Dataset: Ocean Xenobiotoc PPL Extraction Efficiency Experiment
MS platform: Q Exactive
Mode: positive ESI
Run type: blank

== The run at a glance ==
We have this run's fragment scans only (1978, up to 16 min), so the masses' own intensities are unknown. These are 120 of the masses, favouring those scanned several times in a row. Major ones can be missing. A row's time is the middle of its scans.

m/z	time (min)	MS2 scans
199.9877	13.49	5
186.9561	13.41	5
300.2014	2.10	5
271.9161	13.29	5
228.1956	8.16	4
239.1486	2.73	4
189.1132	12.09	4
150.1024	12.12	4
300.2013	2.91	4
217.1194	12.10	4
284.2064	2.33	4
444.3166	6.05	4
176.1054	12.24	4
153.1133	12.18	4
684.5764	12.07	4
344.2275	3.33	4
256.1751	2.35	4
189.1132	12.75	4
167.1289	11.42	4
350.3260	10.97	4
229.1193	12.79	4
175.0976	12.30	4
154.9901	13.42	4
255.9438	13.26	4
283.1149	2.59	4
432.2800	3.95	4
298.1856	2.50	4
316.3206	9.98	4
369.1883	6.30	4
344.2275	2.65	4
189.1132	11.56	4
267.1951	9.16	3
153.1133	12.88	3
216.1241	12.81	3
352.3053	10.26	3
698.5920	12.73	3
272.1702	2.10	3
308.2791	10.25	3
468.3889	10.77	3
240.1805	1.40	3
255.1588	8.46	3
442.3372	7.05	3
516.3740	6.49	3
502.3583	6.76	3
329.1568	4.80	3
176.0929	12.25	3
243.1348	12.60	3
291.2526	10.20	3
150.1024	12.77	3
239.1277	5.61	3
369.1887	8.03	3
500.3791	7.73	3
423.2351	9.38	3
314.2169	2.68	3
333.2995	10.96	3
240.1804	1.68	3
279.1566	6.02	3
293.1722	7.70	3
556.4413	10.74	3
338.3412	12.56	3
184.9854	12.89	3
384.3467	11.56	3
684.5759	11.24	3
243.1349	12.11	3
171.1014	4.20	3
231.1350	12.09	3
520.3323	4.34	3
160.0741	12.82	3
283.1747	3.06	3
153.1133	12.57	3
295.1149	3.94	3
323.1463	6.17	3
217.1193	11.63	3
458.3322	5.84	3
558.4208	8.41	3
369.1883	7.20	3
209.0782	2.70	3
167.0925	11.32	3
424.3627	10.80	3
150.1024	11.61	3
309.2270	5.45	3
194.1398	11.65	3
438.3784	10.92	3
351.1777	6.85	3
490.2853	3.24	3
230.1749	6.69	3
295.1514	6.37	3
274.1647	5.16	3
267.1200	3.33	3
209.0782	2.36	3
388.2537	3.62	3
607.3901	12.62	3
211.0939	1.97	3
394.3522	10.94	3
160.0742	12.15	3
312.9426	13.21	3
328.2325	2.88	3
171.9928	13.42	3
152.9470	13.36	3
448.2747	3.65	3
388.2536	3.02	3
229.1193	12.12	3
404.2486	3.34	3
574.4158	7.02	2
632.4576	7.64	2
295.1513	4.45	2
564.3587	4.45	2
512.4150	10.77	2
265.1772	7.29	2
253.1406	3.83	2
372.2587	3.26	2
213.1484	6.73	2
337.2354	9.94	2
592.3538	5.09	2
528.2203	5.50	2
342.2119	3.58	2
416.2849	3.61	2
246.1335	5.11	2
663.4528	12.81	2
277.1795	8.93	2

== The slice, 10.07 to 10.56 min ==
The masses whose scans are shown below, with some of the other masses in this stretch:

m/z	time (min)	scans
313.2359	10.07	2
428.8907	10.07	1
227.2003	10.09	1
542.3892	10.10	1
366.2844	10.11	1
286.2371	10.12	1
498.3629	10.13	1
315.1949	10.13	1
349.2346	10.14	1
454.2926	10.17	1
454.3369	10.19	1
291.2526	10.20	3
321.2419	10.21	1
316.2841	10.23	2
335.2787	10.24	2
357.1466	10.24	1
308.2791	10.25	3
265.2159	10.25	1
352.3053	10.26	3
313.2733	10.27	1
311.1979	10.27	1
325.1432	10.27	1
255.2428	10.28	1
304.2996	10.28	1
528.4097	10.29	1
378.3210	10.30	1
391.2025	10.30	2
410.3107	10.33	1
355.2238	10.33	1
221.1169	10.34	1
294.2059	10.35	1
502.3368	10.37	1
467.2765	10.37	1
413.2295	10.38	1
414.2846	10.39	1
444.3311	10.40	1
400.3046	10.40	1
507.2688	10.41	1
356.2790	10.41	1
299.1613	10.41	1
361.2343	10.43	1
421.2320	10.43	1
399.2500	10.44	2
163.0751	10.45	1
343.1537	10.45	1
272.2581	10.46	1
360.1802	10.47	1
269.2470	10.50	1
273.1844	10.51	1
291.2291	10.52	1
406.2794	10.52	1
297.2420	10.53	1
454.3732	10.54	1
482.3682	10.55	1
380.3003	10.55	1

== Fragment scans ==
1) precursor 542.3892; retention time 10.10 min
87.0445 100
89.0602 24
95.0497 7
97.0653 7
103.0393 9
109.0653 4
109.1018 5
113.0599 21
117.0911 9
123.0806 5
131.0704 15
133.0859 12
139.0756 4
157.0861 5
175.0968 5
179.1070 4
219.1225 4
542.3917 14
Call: Likely formula C26H52O10 ([M+NH4]+, ion C26H56NO10+). Estimated probability 0.93.
Possible structures for C26H52O10 [M+NH4]+ (probability): 0.20 CCCCCCCCOCCOCCOCCOCCOCCOCCOCCOCCOC(C)=O; 0.05 CCCCCCCCOCCOCCOCCOCCOCCOCCOCCOCCC(=O)OC; 0.75 none of these
Peaks: 87.0445 = C4H7O2+; 89.0602 = C4H9O2+; 95.0497 = C6H7O+; 97.0653 = C6H9O+; 103.0393 = C4H7O3+; 109.0653 = C7H9O+; 109.1018 = C8H13+; 113.0599 = C6H9O2+; 117.0911 = C6H13O2+; 131.0704 = C6H11O3+; 133.0859 = C6H13O3+; 139.0756 = C8H11O2+; 157.0861 = C8H13O3+; 175.0968 = C8H15O4+; 219.1225 = C10H19O5+; 542.3917 = C26H56NO10+ (precursor)

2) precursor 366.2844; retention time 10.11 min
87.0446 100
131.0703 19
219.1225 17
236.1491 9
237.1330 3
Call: Likely formula C18H36O6 ([M+NH4]+, ion C18H40NO6+). Estimated probability 0.95.
Peaks: 87.0446 = C4H7O2+; 131.0703 = C6H11O3+; 236.1491 = C10H22NO5+ (C8H18O lost)

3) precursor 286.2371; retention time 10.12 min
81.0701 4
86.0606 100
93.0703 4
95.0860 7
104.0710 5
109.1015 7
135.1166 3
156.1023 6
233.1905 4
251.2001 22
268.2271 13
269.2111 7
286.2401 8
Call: The ion is C16H32NO3+. Estimated probability 1.00.
Peaks: 81.0701 = C6H9+; 86.0606 = C4H8NO+; 95.0860 = C7H11+ (C9H21NO3 lost); 104.0710 = C4H10NO2+ (C12H22O lost); 109.1015 = C8H13+ (C8H19NO3 lost); 156.1023 = C8H14NO2+ (C8H18O lost); 233.1905 = C16H25O+ (2 H2O + NH3 lost); 268.2271 = C16H30NO2+ (H2O lost); 269.2111 = C16H29O3+ (NH3 lost); 286.2401 = C16H32NO3+ (precursor)

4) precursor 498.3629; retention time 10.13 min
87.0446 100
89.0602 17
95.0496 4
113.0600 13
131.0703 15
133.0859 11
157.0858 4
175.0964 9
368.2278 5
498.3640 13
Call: Likely formula C24H48O9 ([M+NH4]+, ion C24H52NO9+). Estimated probability 0.81.
Peaks: 87.0446 = C4H7O2+; 89.0602 = C4H9O2+; 113.0600 = C6H9O2+; 131.0703 = C6H11O3+; 133.0859 = C6H13O3+; 175.0964 = C8H15O4+; 368.2278 = C16H34NO8+ (C8H18O lost); 498.3640 = C24H52NO9+ (precursor)

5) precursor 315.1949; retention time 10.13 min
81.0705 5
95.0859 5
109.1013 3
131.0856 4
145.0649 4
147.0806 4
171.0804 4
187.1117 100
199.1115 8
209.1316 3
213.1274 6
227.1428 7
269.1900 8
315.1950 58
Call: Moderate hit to 1,4a-dimethyl-9-oxo-7-propan-2-yl-3,4,10,10a-tetrahydro-2H-phenanthrene-1-carboxylic acid, CC(C)c1ccc2c(c1)C(=O)CC1C(C)(C(=O)O)CCCC21C; C20H26O3 as [M+H]+. The formula is firmer than the structure. Compound class: Lipids and lipid-like molecules > Prenol lipids.
Peaks: 131.0856 = C10H11+ (C10H16O3 lost); 145.0649 = C10H9O+ (C10H18O2 lost); 147.0806 = C10H11O+ (C10H16O2 lost); 171.0804 = C12H11O+ (C8H16O2 lost); 187.1117 = C13H15O+ (C7H12O2 lost); 199.1115 = C14H15O+ (C6H12O2 lost); 213.1274 = C15H17O+ (C5H10O2 lost); 227.1428 = C16H19O+ (C4H8O2 lost); 269.1900 = C19H25O+ (CH2O2 lost); 315.1950 = C20H27O3+ (precursor)

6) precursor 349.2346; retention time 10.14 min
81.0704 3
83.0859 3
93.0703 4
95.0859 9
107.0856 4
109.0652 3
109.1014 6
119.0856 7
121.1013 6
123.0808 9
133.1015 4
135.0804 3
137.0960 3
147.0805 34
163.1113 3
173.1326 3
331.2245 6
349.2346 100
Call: The ion is C19H34NaO4+. Another ion of the same compound would help confirm this. Estimated probability 0.93.
Peaks: 81.0704 = C6H9+; 83.0859 = C6H11+; 93.0703 = C7H9+; 95.0859 = C7H11+; 107.0856 = C8H11+; 109.0652 = C7H9O+; 109.1014 = C8H13+; 119.0856 = C9H11+; 121.1013 = C9H13+; 133.1015 = C10H13+; 135.0804 = C9H11O+; 137.0960 = C9H13O+; 147.0805 = C10H11O+; 163.1113 = C11H15O+; 173.1326 = C13H17+; 331.2245 = C19H32NaO3+ (H2O lost); 349.2346 = C19H34NaO4+ (precursor)

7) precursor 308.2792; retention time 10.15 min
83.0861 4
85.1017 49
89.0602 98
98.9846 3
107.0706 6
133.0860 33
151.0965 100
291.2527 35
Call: Tentatively 2-[2-(2-decoxyethoxy)ethoxy]ethanol, CCCCCCCCCCOCCOCCOCCO or a related isomer (C16H34O4, [M+NH4]+). Estimated probability 0.56. Class: Organooxygen compounds.
Peaks: 85.1017 = C6H13+; 107.0706 = C4H11O3+; 151.0965 = C6H15O4+ (C10H23N lost); 291.2527 = C16H35O4+ (NH3 lost)

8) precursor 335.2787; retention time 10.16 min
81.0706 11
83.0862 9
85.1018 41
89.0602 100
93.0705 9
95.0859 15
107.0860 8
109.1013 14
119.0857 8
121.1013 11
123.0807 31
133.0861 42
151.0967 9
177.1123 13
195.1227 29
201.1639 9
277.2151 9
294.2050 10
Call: Likely formula C18H38O5 ([M+H]+, ion C18H39O5+). Estimated probability 0.92. Class: Organooxygen compounds.
Possible structures for C18H38O5 [M+H]+ (probability): 0.28 2-[2-[2-(2-decoxyethoxy)ethoxy]ethoxy]ethanol, CCCCCCCCCCOCCOCCOCCOCCO; 0.72 none of these
Peaks: 81.0706 = C6H9+; 83.0862 = C6H11+; 85.1018 = C6H13+; 93.0705 = C7H9+; 95.0859 = C7H11+; 107.0860 = C8H11+; 109.1013 = C8H13+; 119.0857 = C9H11+; 121.1013 = C9H13+; 151.0967 = C6H15O4+ (C12H24O lost); 195.1227 = C8H19O5+ (C10H20 lost)

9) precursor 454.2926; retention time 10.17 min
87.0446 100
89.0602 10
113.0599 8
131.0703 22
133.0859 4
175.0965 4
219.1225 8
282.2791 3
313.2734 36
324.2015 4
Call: lysophosphatidylethanolamine; LPE 16:0; C21H44NO7P; [M+H]+.
Peaks: 87.0446 = C4H7O2+; 89.0602 = C4H9O2+; 113.0599 = C6H9O2+; 131.0703 = C6H11O3+; 133.0859 = C6H13O3+; 313.2734 = C19H37O3+ (C2H8NO4P lost)

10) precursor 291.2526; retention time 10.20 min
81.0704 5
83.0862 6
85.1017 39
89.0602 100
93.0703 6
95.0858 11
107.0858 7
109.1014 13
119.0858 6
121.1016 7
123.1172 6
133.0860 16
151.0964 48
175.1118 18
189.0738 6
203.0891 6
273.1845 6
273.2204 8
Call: Appears at about the same time as scan 7, and together they fit one molecule, C16H34O4, as [M+NH4]+ there and [M+H]+ here. So this ion is probably C16H35O4+.
Peaks: 81.0704 = C6H9+; 83.0862 = C6H11+; 85.1017 = C6H13+; 93.0703 = C7H9+; 95.0858 = C7H11+; 107.0858 = C8H11+; 109.1014 = C8H13+; 119.0858 = C9H11+; 121.1016 = C9H13+; 123.1172 = C9H15+; 151.0964 = C6H15O4+ (C10H20 lost)

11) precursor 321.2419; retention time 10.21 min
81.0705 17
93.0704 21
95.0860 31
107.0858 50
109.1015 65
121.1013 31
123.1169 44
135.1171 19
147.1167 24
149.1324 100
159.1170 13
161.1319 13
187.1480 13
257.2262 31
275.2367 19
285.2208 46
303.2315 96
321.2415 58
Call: Likely formula C20H32O3 ([M+H]+, ion C20H33O3+). Estimated probability 0.84. Class: Prenol lipids.
Peaks: 81.0705 = C6H9+; 93.0704 = C7H9+; 95.0860 = C7H11+; 107.0858 = C8H11+; 109.1015 = C8H13+; 121.1013 = C9H13+; 123.1169 = C9H15+ (C11H18O3 lost); 135.1171 = C10H15+ (C10H18O3 lost); 147.1167 = C11H15+ (C9H18O3 lost); 149.1324 = C11H17+ (C9H16O3 lost); 159.1170 = C12H15+ (C8H18O3 lost); 161.1319 = C12H17+ (C8H16O3 lost); 187.1480 = C14H19+ (C6H14O3 lost); 257.2262 = C19H29+ (CH2O2 + H2O lost); 275.2367 = C19H31O+ (CH2O2 lost); 321.2415 = C20H33O3+ (precursor)

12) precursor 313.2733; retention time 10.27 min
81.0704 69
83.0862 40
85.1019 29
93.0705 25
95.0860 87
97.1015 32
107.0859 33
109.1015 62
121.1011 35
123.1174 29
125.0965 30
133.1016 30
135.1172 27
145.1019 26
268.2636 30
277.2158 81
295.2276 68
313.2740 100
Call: The ion is C19H37O3+. Estimated probability 0.95.
Peaks: 81.0704 = C6H9+; 83.0862 = C6H11+; 85.1019 = C6H13+; 93.0705 = C7H9+; 95.0860 = C7H11+; 97.1015 = C7H13+; 107.0859 = C8H11+; 109.1015 = C8H13+; 121.1011 = C9H13+; 123.1174 = C9H15+ (C10H22O3 lost); 125.0965 = C8H13O+ (C11H24O2 lost); 133.1016 = C10H13+; 135.1172 = C10H15+; 145.1019 = C11H13+; 313.2740 = C19H37O3+ (precursor)

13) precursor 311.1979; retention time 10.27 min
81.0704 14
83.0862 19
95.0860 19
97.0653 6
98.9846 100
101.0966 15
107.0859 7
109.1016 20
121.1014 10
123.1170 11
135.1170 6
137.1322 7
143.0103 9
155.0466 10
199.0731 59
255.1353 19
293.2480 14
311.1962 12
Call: Likely formula C14H31O5P ([M+H]+, ion C14H32O5P+). Estimated probability 0.93. Class: Organic phosphoric acids and derivatives.
Possible structures for C14H31O5P [M+H]+ (probability): 0.21 CCCCOCCOP(=O)(OCCCC)OCCCC (in silico); 0.79 none of these
Peaks: 81.0704 = C6H9+; 83.0862 = C6H11+; 95.0860 = C7H11+; 97.0653 = C6H9O+; 98.9846 = H4O4P+; 101.0966 = C6H13O+; 107.0859 = C8H11+; 109.1016 = C8H13+; 121.1014 = C9H13+; 123.1170 = C9H15+; 135.1170 = C10H15+; 137.1322 = C10H17+; 143.0103 = C2H8O5P+ (C12H24 lost); 155.0466 = C4H12O4P+ (C10H20O lost); 199.0731 = C6H16O5P+ (C8H16 lost); 255.1353 = C10H24O5P+ (C4H8 lost); 311.1962 = C14H32O5P+ (precursor)

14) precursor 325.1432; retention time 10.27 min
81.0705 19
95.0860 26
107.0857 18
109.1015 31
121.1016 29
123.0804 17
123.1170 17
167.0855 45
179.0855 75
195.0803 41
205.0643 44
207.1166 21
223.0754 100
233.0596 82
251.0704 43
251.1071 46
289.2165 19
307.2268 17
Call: Likely formula C20H20O4 ([M+H]+, ion C20H21O4+). Estimated probability 0.86.
Peaks: 81.0705 = C6H9+; 95.0860 = C7H11+; 107.0857 = C8H11+; 109.1015 = C8H13+; 121.1016 = C9H13+; 123.1170 = C9H15+; 167.0855 = C13H11+ (C7H10O4 lost); 179.0855 = C14H11+ (C6H10O4 lost); 195.0803 = C14H11O+ (C6H10O3 lost); 207.1166 = C16H15+ (C4H6O4 lost); 223.0754 = C15H11O2+ (C5H10O2 lost); 251.0704 = C16H11O3+ (C4H10O lost); 251.1071 = C17H15O2+ (C3H6O2 lost)

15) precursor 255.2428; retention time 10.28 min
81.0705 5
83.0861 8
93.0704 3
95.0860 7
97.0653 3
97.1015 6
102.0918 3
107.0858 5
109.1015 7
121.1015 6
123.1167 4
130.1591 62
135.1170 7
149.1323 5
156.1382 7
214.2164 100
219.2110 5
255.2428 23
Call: The ion is C15H31N2O+. Estimated probability 0.95.
Peaks: 81.0705 = C6H9+ (C9H22N2O lost); 83.0861 = C6H11+ (C9H20N2O lost); 95.0860 = C7H11+ (C8H20N2O lost); 97.1015 = C7H13+ (C8H18N2O lost); 107.0858 = C8H11+; 109.1015 = C8H13+ (C7H18N2O lost); 121.1015 = C9H13+; 123.1167 = C9H15+ (C6H16N2O lost); 130.1591 = C8H20N+ (C7H11NO lost); 135.1170 = C10H15+; 156.1382 = C9H18NO+ (C6H13N lost); 214.2164 = C13H28NO+ (C2H3N lost); 255.2428 = C15H31N2O+ (precursor)

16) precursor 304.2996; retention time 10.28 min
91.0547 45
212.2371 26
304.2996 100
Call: [M]+ of C21H38N: Benzododecinium, CCCCCCCCCCCC[N+](C)(C)Cc1ccccc1, or an isomer much like it. Estimated probability 0.97. Class: Benzene and substituted derivatives.
Peaks: 91.0547 = C7H7+; 212.2371 = C14H30N+ (C7H8 lost); 304.2996 = C21H38N+ (precursor)

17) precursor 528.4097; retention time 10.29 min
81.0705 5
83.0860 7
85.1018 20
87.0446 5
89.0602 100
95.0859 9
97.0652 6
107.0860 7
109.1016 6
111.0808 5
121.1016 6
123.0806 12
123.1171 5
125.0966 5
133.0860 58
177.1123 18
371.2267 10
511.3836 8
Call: Likely formula C26H54O9 ([M+NH4]+, ion C26H58NO9+). Estimated probability 0.97. Class: Organooxygen compounds.
Possible structures for C26H54O9 [M+NH4]+ (probability): 0.46 CCCCCCCCCCOCCOCCOCCOCCOCCOCCOCCOCCO; 0.05 CC(C)CCCCCCCOCCOCCOCCOCCOCCOCCOCCOCCO; 0.49 none of these
Peaks: 81.0705 = C6H9+; 83.0860 = C6H11+; 85.1018 = C6H13+; 87.0446 = C4H7O2+; 89.0602 = C4H9O2+; 95.0859 = C7H11+; 97.0652 = C6H9O+; 107.0860 = C8H11+; 109.1016 = C8H13+; 111.0808 = C7H11O+; 121.1016 = C9H13+; 123.1171 = C9H15+; 125.0966 = C8H13O+; 133.0860 = C6H13O3+; 177.1123 = C8H17O4+; 511.3836 = C26H55O9+ (NH3 lost)

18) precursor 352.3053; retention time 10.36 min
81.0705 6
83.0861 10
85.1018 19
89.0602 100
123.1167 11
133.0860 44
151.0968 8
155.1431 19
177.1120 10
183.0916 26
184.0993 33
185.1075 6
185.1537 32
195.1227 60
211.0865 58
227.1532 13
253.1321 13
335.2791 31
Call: This mass peaks at the same time as that of scan 8, and the two masses fit one molecule, C18H38O5, as [M+H]+ there and [M+NH4]+ here. So this ion is probably C18H42NO5+.
Possible structures for C18H38O5 [M+NH4]+ (probability): 0.38 2-[2-[2-(2-decoxyethoxy)ethoxy]ethoxy]ethanol, CCCCCCCCCCOCCOCCOCCOCCO; 0.62 none of these
Peaks: 81.0705 = C6H9+; 83.0861 = C6H11+; 85.1018 = C6H13+; 123.1167 = C9H15+; 151.0968 = C6H15O4+; 155.1431 = C10H19O+; 185.1537 = C11H21O2+; 195.1227 = C8H19O5+ (C10H23N lost); 335.2791 = C18H39O5+ (NH3 lost)

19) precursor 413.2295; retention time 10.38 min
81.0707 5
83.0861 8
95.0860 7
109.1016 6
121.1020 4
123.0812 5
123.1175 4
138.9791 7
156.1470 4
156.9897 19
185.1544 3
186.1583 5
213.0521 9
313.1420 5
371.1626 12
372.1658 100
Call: Small ions: 109.1016 C8H13+, 95.0860 C7H11+, 83.0861 C6H11+.

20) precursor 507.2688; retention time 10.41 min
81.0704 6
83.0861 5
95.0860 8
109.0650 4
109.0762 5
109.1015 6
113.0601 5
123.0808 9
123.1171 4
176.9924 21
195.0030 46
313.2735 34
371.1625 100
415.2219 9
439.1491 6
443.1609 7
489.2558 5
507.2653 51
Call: Small ions: 113.0601 C6H9O2+, 109.1015 C8H13+, 95.0860 C7H11+, 81.0704 C6H9+.

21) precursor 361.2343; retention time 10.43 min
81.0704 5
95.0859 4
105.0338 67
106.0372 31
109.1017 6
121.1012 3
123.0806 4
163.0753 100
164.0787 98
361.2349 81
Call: Tentative composition C20H34NaO4+. Estimated probability 0.73.
Peaks: 81.0704 = C6H9+; 95.0859 = C7H11+; 105.0338 = C7H5O+; 109.1017 = C8H13+; 163.0753 = C10H11O2+; 361.2349 = C20H34NaO4+ (precursor)

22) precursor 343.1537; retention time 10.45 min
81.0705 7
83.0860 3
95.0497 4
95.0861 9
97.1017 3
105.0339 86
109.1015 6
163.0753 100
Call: Tentatively Di(propylene glycol) dibenzoate, CC(COCC(C)OC(=O)c1ccccc1)OC(=O)c1ccccc1 (C20H22O5, [M+H]+). Estimated probability 0.58. Class: Benzene and substituted derivatives.
Possible structures for C20H22O5 [M+H]+ (probability): 0.58 Di(propylene glycol) dibenzoate, CC(COCC(C)OC(=O)c1ccccc1)OC(=O)c1ccccc1; 0.11 2-(2-benzoyloxypropoxy)propyl benzoate, CC(COC(=O)c1ccccc1)OCC(C)OC(=O)c1ccccc1; 0.10 3-(3-benzoyloxypropoxy)propyl benzoate, O=C(OCCCOCCCOC(=O)c1ccccc1)c1ccccc1; 0.09 2-(1-benzoyloxypropan-2-yloxy)propyl benzoate, CC(COC(=O)c1ccccc1)OC(C)COC(=O)c1ccccc1; 0.12 none of these
Peaks: 81.0705 = C6H9+; 95.0861 = C7H11+; 105.0339 = C7H5O+; 109.1015 = C8H13+; 163.0753 = C10H11O2+ (C10H12O3 lost)

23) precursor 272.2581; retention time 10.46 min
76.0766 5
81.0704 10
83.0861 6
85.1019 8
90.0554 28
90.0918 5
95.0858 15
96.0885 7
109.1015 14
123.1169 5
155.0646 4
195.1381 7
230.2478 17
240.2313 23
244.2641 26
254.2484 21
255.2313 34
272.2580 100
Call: The ion is C16H34NO2+. Estimated probability 1.00.
Peaks: 76.0766 = C3H10NO+ (C13H24O lost); 81.0704 = C6H9+; 83.0861 = C6H11+ (C10H23NO2 lost); 85.1019 = C6H13+ (C10H21NO2 lost); 90.0554 = C3H8NO2+ (C13H26 lost); 90.0918 = C4H12NO+ (C12H22O lost); 95.0858 = C7H11+; 109.1015 = C8H13+; 123.1169 = C9H15+; 230.2478 = C14H32NO+ (C2H2O lost); 244.2641 = C15H34NO+ (CO lost); 254.2484 = C16H32NO+ (H2O lost); 272.2580 = C16H34NO2+ (precursor)

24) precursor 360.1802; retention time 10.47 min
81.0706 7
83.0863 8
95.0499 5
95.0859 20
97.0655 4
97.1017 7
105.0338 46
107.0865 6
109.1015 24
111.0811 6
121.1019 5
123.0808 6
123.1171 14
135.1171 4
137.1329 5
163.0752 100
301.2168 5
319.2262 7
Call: Elutes with scan 22, and together they fit one molecule, C20H22O5, as [M+H]+ there and [M+NH4]+ here. So this ion is probably C20H26NO5+.
Peaks: 81.0706 = C6H9+; 83.0863 = C6H11+; 95.0499 = C6H7O+; 95.0859 = C7H11+; 97.0655 = C6H9O+; 97.1017 = C7H13+; 105.0338 = C7H5O+; 107.0865 = C8H11+; 109.1015 = C8H13+; 111.0811 = C7H11O+; 121.1019 = C9H13+; 123.1171 = C9H15+; 135.1171 = C10H15+; 137.1329 = C10H17+; 163.0752 = C10H11O2+ (C10H15NO3 lost)

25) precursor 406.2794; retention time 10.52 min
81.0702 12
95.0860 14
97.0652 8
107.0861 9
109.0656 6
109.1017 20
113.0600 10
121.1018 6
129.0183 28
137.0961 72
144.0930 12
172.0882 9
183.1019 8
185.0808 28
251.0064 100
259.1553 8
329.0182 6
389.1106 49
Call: Likely formula C20H36O7 ([M+NH4]+, ion C20H40NO7+). Estimated probability 0.86.
Possible structures for C20H36O7 [M+NH4]+ (probability): 0.12 CCCCCCOC(=O)CC(O)(CC(=O)OCCCC)C(=O)OCCCC (in silico); 0.07 CCCCCCOC(=O)C(O)(CC(=O)OCCCC)CC(=O)OCCCC; 0.81 none of these
Peaks: 81.0702 = C6H9+; 95.0860 = C7H11+; 97.0652 = C6H9O+; 107.0861 = C8H11+; 109.0656 = C7H9O+; 109.1017 = C8H13+; 113.0600 = C6H9O2+; 121.1018 = C9H13+; 129.0183 = C5H5O4+; 137.0961 = C9H13O+; 144.0930 = C11H12+•; 183.1019 = C10H15O3+; 185.0808 = C9H13O4+; 259.1553 = C13H23O5+ (C7H17NO2 lost)

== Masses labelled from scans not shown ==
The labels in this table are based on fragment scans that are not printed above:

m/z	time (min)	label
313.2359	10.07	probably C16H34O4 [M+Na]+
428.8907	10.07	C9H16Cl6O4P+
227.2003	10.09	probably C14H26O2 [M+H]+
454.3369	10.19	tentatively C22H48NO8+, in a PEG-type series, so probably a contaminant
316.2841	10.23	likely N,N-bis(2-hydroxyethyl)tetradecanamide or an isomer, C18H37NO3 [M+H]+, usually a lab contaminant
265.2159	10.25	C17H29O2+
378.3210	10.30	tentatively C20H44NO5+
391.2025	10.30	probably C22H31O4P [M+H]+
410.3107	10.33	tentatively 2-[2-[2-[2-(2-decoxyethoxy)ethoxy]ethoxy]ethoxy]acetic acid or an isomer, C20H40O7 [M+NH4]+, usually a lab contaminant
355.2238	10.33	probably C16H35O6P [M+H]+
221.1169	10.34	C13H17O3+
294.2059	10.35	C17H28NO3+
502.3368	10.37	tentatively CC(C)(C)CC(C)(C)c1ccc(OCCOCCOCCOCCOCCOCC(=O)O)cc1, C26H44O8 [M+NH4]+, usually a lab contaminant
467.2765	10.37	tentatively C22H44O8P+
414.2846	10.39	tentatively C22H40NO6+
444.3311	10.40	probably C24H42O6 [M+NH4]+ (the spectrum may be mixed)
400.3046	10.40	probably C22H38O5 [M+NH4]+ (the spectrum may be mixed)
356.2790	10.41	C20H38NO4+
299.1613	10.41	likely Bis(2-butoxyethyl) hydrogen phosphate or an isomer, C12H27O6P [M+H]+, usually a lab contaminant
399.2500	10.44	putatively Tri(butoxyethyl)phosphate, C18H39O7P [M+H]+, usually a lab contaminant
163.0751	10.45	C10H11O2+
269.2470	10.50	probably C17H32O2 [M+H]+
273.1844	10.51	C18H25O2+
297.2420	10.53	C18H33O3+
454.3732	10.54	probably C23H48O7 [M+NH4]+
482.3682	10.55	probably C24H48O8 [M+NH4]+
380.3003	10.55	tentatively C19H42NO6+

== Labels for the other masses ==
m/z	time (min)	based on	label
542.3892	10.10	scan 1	probably C26H52O10 [M+NH4]+, in a PEG-type series, so probably a contaminant
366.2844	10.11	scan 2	probably C18H36O6 [M+NH4]+, in a PEG-type series, so probably a contaminant
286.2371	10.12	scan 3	C16H32NO3+
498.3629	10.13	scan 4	probably C24H48O9 [M+NH4]+, in a PEG-type series, so probably a contaminant
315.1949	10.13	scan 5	tentatively 1,4a-dimethyl-9-oxo-7-propan-2-yl-3,4,10,10a-tetrahydro-2H-phenanthrene-1-carboxylic acid or an isomer, C20H26O3 [M+H]+
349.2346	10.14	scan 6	probably C19H34NaO4+
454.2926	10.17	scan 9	LPE 16:0, C21H44NO7P [M+H]+
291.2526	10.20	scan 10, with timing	probably [M+H]+ of the molecule that gives 308.2791 (tentatively 2-[2-(2-decoxyethoxy)ethoxy]ethanol or an isomer), usually a lab contaminant
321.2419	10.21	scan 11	probably C20H32O3 [M+H]+
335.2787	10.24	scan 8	probably C18H38O5 [M+H]+
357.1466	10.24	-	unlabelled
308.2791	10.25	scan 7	tentatively 2-[2-(2-decoxyethoxy)ethoxy]ethanol or an isomer, C16H34O4 [M+NH4]+, usually a lab contaminant
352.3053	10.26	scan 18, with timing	probably [M+NH4]+ of the molecule that gives 335.2787 (C18H38O5)
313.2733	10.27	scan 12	C19H37O3+
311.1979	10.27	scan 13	probably C14H31O5P [M+H]+
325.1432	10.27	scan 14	probably C20H20O4 [M+H]+
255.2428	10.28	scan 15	C15H31N2O+
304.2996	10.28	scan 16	Benzododecinium or an isomer, C21H38N [M]+, usually a lab contaminant
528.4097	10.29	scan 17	probably C26H54O9 [M+NH4]+
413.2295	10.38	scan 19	unlabelled
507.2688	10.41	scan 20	unlabelled
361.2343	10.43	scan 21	tentatively C20H34NaO4+
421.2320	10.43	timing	probably [M+Na]+ of the molecule that gives 399.2500 (putatively Tri(butoxyethyl)phosphate), usually a lab contaminant
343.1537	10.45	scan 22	tentatively Di(propylene glycol) dibenzoate, C20H22O5 [M+H]+, usually a lab contaminant
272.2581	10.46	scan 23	C16H34NO2+
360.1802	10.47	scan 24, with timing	probably [M+NH4]+ of the molecule that gives 343.1537 (tentatively Di(propylene glycol) dibenzoate), usually a lab contaminant
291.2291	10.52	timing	probably [M+Na]+ of the molecule that gives 269.2470 (C17H32O2)
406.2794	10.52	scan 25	probably C20H36O7 [M+NH4]+

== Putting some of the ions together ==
- At 10.24 min, 2 masses probably come from one molecule, C18H38O5: 335.2787 [M+H]+ and 352.3053 [M+NH4]+.
- At 10.25 min, 2 masses probably come from one molecule, tentatively 2-[2-(2-decoxyethoxy)ethoxy]ethanol or an isomer (C16H34O4), usually a lab contaminant: 308.2791 [M+NH4]+ and 291.2526 [M+H]+.
- At 10.44 min, 2 masses probably come from one molecule, putatively Tri(butoxyethyl)phosphate (C18H39O7P), usually a lab contaminant: 399.2500 [M+H]+ and 421.2320 [M+Na]+.
- At 10.45 min, 2 masses probably come from one molecule, tentatively Di(propylene glycol) dibenzoate (C20H22O5), usually a lab contaminant: 343.1537 [M+H]+ and 360.1802 [M+NH4]+.
- At 10.50 min, 2 masses probably come from one molecule, C17H32O2: 269.2470 [M+H]+ and 291.2291 [M+Na]+.